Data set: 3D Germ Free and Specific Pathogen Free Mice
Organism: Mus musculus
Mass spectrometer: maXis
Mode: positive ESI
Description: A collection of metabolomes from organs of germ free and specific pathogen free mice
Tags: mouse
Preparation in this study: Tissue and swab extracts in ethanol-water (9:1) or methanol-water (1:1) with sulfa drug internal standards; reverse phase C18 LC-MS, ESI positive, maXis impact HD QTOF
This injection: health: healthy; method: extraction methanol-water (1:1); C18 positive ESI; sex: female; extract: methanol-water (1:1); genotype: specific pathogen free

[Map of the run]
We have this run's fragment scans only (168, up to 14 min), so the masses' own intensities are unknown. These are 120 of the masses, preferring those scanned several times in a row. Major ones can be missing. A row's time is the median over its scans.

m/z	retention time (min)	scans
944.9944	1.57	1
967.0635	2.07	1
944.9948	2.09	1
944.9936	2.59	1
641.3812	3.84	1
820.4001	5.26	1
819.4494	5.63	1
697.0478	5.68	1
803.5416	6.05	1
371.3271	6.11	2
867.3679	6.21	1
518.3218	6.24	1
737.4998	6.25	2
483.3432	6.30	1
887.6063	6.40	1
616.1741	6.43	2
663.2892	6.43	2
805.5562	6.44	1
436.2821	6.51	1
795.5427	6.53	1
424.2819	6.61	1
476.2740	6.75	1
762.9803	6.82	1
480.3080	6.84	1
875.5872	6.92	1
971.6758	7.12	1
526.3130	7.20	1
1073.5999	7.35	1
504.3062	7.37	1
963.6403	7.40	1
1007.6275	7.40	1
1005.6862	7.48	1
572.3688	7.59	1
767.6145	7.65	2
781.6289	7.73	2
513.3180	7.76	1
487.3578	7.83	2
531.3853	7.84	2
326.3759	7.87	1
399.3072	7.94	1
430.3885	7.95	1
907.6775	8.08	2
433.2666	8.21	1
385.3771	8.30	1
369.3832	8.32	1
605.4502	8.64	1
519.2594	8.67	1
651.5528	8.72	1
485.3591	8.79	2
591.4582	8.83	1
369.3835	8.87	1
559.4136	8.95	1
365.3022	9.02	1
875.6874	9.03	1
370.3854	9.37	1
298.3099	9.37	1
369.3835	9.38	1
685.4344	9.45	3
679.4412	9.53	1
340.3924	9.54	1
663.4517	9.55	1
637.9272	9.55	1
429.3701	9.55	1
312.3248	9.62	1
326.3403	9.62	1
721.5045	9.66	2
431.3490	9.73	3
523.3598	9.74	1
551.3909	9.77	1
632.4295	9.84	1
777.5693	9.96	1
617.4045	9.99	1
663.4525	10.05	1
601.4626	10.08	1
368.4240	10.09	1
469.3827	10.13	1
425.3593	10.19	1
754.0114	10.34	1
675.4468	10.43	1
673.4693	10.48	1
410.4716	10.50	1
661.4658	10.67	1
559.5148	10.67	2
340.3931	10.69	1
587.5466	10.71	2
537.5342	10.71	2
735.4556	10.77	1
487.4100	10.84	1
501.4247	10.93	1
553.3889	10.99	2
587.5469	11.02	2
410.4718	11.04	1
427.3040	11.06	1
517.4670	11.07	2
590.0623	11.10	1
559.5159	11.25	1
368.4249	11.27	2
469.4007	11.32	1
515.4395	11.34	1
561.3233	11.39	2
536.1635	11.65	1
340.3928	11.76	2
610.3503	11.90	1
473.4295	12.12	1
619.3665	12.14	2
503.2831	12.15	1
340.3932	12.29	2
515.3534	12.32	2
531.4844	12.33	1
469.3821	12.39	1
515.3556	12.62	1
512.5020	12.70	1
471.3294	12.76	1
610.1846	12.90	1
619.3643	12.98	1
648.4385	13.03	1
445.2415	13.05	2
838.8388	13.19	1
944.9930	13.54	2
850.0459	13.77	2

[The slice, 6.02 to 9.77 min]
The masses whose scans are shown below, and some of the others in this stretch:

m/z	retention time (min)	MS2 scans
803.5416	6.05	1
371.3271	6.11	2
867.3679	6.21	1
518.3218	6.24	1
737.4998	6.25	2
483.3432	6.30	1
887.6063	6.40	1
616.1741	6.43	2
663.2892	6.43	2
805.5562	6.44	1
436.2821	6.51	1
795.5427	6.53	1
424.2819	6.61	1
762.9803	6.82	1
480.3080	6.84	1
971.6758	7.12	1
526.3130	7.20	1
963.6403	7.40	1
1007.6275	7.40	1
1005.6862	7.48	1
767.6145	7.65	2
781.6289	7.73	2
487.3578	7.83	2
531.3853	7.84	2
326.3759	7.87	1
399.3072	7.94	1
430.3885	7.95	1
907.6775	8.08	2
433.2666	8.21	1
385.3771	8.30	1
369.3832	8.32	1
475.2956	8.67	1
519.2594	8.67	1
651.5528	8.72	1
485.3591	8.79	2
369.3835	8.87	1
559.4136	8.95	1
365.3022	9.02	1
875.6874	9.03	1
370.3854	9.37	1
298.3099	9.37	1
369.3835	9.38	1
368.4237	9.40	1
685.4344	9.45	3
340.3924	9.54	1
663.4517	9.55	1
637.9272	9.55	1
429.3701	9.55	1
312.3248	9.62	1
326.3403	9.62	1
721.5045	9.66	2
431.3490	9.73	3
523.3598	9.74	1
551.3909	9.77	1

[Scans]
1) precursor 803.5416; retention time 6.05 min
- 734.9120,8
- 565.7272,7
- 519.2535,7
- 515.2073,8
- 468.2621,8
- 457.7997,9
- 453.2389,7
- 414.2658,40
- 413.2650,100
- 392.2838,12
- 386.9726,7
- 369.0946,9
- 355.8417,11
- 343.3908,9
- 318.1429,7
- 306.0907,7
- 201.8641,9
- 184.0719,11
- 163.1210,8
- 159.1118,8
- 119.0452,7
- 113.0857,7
The ion is C48H76NaO8+.
Peak assignments:
  413.2650 C24H38NaO4+

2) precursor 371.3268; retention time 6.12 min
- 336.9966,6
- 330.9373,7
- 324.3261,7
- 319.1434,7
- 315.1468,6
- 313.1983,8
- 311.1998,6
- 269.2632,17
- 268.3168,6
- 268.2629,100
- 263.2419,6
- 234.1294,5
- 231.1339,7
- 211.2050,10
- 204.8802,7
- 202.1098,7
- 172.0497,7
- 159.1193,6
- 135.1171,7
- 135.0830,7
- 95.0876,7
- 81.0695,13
The ion is C21H43N2O3+.
Peak assignments:
  268.2629 C17H34NO+
  211.2050 C14H27O+
  135.1171 C10H15+
  81.0695 C6H9+

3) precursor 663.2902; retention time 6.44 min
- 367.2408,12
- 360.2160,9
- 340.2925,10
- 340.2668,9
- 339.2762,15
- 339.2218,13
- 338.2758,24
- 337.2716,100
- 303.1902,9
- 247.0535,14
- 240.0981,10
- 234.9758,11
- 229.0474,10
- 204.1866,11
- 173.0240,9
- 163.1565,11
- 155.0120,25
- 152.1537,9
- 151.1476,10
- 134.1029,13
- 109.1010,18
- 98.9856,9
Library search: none. Formula: undetermined. Small ions: 151.1476 C11H19+, 109.1010 C8H13+.

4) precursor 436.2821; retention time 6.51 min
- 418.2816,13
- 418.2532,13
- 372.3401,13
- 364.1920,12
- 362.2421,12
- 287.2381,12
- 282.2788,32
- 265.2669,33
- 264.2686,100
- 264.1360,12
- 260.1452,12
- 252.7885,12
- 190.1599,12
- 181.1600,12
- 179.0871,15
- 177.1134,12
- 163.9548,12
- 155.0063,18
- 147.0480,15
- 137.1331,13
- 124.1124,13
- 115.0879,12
Best ion formula, uncertain: C21H43NO6P+.

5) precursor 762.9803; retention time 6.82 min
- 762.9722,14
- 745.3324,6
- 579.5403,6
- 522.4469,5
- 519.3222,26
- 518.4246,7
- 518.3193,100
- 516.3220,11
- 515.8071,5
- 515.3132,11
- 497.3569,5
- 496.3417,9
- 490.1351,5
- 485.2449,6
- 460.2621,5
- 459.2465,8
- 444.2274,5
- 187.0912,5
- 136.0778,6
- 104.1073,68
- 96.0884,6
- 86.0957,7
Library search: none. Formula: undetermined. Small ions: 104.1073 C5H14NO+, 86.0957 C5H12N+.

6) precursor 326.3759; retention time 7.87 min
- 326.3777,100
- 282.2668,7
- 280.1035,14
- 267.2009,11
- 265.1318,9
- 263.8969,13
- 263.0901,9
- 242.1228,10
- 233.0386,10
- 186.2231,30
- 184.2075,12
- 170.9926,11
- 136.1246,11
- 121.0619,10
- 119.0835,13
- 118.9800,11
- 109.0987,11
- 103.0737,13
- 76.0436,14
Best ion formula, uncertain: C22H48N+. This scan alone may not settle the call.

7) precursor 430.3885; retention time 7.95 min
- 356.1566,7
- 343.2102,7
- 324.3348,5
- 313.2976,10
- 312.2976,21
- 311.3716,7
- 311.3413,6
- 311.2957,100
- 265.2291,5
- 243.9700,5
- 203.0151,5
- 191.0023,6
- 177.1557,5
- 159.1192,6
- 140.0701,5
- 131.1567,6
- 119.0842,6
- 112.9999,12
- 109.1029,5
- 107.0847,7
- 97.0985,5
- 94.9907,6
Best ion formula, uncertain: C25H52NO4+.
Peak assignments:
  311.2957 C20H39O2+
  140.0701 C7H10NO2+
  107.0847 C8H11+

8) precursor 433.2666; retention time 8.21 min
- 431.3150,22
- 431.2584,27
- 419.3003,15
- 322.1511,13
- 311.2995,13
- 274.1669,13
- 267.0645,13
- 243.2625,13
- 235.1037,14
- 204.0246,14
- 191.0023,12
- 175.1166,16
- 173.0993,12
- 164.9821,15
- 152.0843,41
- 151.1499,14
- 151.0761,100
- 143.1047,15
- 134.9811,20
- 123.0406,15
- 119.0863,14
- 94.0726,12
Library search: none. Formula: undetermined. Small ions: 151.0761 C9H11O2+, 119.0863 C9H11+.

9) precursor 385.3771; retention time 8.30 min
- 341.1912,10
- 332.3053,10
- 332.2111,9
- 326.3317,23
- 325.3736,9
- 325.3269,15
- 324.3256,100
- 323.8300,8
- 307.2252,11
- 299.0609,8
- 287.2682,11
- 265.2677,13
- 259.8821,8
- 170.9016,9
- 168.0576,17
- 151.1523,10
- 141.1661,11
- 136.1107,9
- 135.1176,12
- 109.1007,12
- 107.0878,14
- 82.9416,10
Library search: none. Formula candidates: C23H49N2O2+ 0.12. Small ions: 135.1176 C10H15+, 109.1007 C8H13+.

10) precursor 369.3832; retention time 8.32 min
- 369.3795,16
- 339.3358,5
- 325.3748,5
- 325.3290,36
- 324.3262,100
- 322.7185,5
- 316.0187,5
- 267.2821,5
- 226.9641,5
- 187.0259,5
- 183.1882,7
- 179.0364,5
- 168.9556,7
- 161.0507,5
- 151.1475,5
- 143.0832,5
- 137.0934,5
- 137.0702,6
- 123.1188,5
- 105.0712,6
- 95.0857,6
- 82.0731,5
Likely formula C23H48N2O ([M+H]+, ion C23H49N2O+).
Peak assignments:
  339.3358 C21H43N2O+ (loss of C2H6)
  324.3262 C21H42NO+ (loss of C2H7N)
  151.1475 C11H19+
  95.0857 C7H11+
Candidates for C23H48N2O [M+H]+, with the chance of each:
  Stearamidopropyl dimethylamine, CCCCCCCCCCCCCCCCCC(=O)NCCCN(C)C 46%
  N-[3-(dimethylamino)propyl]-16-methylheptadecanamide, CC(C)CCCCCCCCCCCCCCC(=O)NCCCN(C)C 11%
  N-[1-(dimethylamino)propan-2-yl]octadecanamide, CCCCCCCCCCCCCCCCCC(=O)NC(C)CN(C)C 6%
  other 37%

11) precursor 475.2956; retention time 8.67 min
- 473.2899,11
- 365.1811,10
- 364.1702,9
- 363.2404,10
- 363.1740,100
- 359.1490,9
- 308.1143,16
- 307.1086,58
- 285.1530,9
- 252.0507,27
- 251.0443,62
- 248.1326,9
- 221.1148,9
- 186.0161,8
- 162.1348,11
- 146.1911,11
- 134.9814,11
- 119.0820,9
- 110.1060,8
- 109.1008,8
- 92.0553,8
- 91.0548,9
Best ion formula, uncertain: C28H44O4P+. This scan alone may not settle the call.

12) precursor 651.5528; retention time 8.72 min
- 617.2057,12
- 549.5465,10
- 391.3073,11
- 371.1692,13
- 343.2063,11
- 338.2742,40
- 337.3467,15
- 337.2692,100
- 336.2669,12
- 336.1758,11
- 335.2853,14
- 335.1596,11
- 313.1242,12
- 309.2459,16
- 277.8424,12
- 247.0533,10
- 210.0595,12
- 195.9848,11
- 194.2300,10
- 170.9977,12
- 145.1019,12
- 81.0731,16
Best ion formula, uncertain: C38H76NaO6+. Another ion of the same compound would help confirm this.

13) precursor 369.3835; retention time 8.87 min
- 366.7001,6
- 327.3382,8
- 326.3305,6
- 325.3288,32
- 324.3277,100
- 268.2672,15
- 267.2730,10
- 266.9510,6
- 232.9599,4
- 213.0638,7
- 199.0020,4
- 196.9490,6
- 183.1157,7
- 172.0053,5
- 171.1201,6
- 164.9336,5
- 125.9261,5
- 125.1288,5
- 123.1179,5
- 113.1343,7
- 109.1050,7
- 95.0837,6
Likely formula C23H48N2O ([M+H]+, ion C23H49N2O+).
Peak assignments:
  327.3382 C20H43N2O+ (loss of C3H6)
  324.3277 C21H42NO+ (loss of C2H7N)
Candidates for C23H48N2O [M+H]+, with the chance of each:
  Stearamidopropyl dimethylamine, CCCCCCCCCCCCCCCCCC(=O)NCCCN(C)C 46%
  N-[3-(dimethylamino)propyl]-16-methylheptadecanamide, CC(C)CCCCCCCCCCCCCCC(=O)NCCCN(C)C 12%
  N-[1-(dimethylamino)propan-2-yl]octadecanamide, CCCCCCCCCCCCCCCCCC(=O)NC(C)CN(C)C 4%
  other 38%

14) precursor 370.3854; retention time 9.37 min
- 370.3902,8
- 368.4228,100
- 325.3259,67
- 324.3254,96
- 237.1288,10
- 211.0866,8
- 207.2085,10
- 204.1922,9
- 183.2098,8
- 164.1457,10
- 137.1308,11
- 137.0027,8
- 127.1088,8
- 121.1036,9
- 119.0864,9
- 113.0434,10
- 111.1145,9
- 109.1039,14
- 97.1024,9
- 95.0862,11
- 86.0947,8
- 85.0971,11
Best ion formula, uncertain: C23H49N2O+. The selected precursor is its M+1 isotope peak.

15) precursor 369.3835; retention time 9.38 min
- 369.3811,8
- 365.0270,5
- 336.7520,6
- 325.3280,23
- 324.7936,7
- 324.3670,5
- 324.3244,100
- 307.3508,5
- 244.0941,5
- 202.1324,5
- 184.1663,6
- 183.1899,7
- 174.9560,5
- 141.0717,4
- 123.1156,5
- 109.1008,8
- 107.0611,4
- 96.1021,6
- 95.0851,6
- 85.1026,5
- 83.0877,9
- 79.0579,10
Likely formula C23H48N2O ([M+H]+, ion C23H49N2O+).
Peak assignments:
  369.3811 precursor
  324.3244 C21H42NO+ (loss of C2H7N)
  109.1008 C8H13+
  95.0851 C7H11+
Candidates for C23H48N2O [M+H]+, with the chance of each:
  Stearamidopropyl dimethylamine, CCCCCCCCCCCCCCCCCC(=O)NCCCN(C)C 46%
  N-[3-(dimethylamino)propyl]-16-methylheptadecanamide, CC(C)CCCCCCCCCCCCCCC(=O)NCCCN(C)C 17%
  N-[1-(dimethylamino)propan-2-yl]octadecanamide, CCCCCCCCCCCCCCCCCC(=O)NC(C)CN(C)C 5%
  other 32%

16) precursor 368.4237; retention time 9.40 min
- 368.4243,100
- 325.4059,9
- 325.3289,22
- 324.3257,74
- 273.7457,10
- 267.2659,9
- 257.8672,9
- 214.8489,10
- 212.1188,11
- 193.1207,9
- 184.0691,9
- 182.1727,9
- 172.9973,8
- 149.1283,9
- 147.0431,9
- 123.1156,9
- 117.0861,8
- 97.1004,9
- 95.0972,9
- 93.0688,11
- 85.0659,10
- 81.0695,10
Best ion formula, uncertain: C25H54N+. This scan alone may not settle the call.

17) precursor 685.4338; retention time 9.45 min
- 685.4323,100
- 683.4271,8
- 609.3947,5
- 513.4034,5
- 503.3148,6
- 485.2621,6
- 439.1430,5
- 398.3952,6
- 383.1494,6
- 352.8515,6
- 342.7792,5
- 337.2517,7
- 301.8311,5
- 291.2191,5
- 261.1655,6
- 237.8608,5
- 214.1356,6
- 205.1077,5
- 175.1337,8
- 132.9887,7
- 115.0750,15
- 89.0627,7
The ion is C42H63NaO4P+. Another ion of the same compound would help confirm this.

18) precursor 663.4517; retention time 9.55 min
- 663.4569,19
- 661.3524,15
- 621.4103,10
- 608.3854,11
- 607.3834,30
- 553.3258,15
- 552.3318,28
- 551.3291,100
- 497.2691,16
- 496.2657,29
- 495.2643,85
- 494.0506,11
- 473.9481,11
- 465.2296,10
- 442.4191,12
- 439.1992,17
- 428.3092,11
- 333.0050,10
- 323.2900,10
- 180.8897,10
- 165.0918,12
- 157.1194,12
Tentatively Tris(2,4-di-tert-butylphenyl)phosphate, CC(C)(C)c1ccc(OP(=O)(Oc2ccc(C(C)(C)C)cc2C(C)(C)C)Oc2ccc(C(C)(C)C)cc2C(C)(C)C)c(C(C)(C)C)c1 or a related isomer (C42H63O4P, [M+H]+).

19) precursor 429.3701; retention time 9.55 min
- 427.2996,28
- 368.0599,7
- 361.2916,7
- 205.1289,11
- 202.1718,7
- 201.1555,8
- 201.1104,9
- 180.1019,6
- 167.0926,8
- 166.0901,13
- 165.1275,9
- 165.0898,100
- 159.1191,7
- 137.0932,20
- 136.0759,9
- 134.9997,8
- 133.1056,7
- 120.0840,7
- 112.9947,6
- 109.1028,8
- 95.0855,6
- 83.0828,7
Best ion formula, uncertain: C29H49O2+. This scan alone may not settle the call.

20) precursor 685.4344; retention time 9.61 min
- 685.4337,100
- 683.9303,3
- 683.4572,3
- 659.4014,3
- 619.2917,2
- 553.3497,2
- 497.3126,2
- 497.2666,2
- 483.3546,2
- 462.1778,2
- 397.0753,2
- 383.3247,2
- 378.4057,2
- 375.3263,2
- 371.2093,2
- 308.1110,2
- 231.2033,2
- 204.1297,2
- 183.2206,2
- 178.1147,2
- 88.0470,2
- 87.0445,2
The ion is C42H63NaO4P+. Another ion of the same compound would help confirm this.

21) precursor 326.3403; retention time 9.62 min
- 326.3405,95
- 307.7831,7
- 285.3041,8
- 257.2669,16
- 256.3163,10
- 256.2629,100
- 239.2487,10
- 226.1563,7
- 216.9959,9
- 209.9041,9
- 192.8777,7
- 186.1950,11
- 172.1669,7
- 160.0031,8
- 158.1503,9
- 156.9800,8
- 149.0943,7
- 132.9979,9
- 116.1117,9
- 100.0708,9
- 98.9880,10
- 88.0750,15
[M+H]+ of C21H43NO; probably amylamine-C16:0, CCCCCCCCCCCCCCCC(=O)NCCCCC or a near isomer.
Peak assignments:
  326.3405 precursor
  256.2629 C16H34NO+ (loss of C5H10)
  88.0750 C4H10NO+

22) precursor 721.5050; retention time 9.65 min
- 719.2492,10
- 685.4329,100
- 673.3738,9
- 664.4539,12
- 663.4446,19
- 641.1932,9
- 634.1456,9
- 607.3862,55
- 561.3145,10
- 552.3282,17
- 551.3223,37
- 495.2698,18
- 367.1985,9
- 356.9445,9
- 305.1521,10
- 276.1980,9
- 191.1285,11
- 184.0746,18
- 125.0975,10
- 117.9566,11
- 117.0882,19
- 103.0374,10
Best ion formula, uncertain: C44H70N2O4P+. Another ion of the same compound would help confirm this.

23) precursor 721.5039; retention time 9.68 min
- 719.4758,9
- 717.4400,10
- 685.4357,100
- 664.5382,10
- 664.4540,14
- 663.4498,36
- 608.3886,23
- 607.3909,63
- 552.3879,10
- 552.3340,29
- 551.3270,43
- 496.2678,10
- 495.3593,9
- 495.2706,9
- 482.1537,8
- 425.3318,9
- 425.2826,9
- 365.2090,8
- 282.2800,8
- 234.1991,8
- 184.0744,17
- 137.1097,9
Best ion formula, uncertain: C44H70N2O4P+. Another ion of the same compound would help confirm this.
Peak assignments:
  663.4498 C42H64O4P+ (loss of C2H6N2)
  608.3886 C37H55NO4P+
  607.3909 C38H56O4P+
  552.3340 C34H49O4P+•
  551.3270 C34H48O4P+
  282.2800 C18H36NO+
  184.0744 C5H15NO4P+

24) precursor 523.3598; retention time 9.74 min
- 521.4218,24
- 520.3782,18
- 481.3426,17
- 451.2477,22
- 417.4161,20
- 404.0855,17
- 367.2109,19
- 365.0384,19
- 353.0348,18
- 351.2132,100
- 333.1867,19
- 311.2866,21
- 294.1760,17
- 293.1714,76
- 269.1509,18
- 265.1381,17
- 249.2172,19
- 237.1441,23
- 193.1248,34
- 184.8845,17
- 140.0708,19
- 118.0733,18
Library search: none. Formula: undetermined. Small ions: 140.0708 C7H10NO2+.

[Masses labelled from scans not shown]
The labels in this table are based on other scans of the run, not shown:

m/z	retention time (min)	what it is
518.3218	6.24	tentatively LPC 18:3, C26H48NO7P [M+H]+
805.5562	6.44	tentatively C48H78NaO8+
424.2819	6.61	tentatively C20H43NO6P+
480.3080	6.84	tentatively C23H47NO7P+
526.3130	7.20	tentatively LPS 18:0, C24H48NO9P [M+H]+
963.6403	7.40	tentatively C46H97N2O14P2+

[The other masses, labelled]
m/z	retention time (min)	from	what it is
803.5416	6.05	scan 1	C48H76NaO8+
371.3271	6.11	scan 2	C21H43N2O3+
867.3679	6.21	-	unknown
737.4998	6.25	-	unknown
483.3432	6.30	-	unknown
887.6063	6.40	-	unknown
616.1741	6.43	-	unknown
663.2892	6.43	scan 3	unknown
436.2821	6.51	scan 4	tentatively C21H43NO6P+
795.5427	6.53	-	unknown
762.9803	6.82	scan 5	unknown
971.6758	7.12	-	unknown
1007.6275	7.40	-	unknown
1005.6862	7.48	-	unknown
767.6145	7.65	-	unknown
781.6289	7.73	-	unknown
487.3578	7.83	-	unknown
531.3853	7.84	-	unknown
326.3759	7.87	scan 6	tentatively C22H48N+
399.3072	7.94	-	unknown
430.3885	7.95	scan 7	tentatively C25H52NO4+
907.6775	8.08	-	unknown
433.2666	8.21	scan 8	unknown
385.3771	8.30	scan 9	unknown
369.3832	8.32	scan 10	probably C23H48N2O [M+H]+
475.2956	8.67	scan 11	tentatively C28H44O4P+
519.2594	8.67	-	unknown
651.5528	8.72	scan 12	tentatively C38H76NaO6+
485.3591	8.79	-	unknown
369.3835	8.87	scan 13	probably C23H48N2O [M+H]+
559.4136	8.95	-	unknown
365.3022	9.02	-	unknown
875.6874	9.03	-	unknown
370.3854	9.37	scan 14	perhaps an isotope peak of C23H49N2O+
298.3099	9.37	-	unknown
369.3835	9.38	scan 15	probably C23H48N2O [M+H]+
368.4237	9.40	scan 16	tentatively C25H54N+
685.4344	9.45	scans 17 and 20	probably C42H63NaO4P+
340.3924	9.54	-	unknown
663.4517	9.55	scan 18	tentatively Tris(2,4-di-tert-butylphenyl)phosphate or an isomer, C42H63O4P [M+H]+, usually a lab contaminant
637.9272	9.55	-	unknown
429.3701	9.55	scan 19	tentatively C29H49O2+
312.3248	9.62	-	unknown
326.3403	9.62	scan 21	likely amylamine-C16:0 or an isomer, C21H43NO [M+H]+, usually a lab contaminant
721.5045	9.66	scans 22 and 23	tentatively C44H70N2O4P+
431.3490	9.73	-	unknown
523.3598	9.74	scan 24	unknown
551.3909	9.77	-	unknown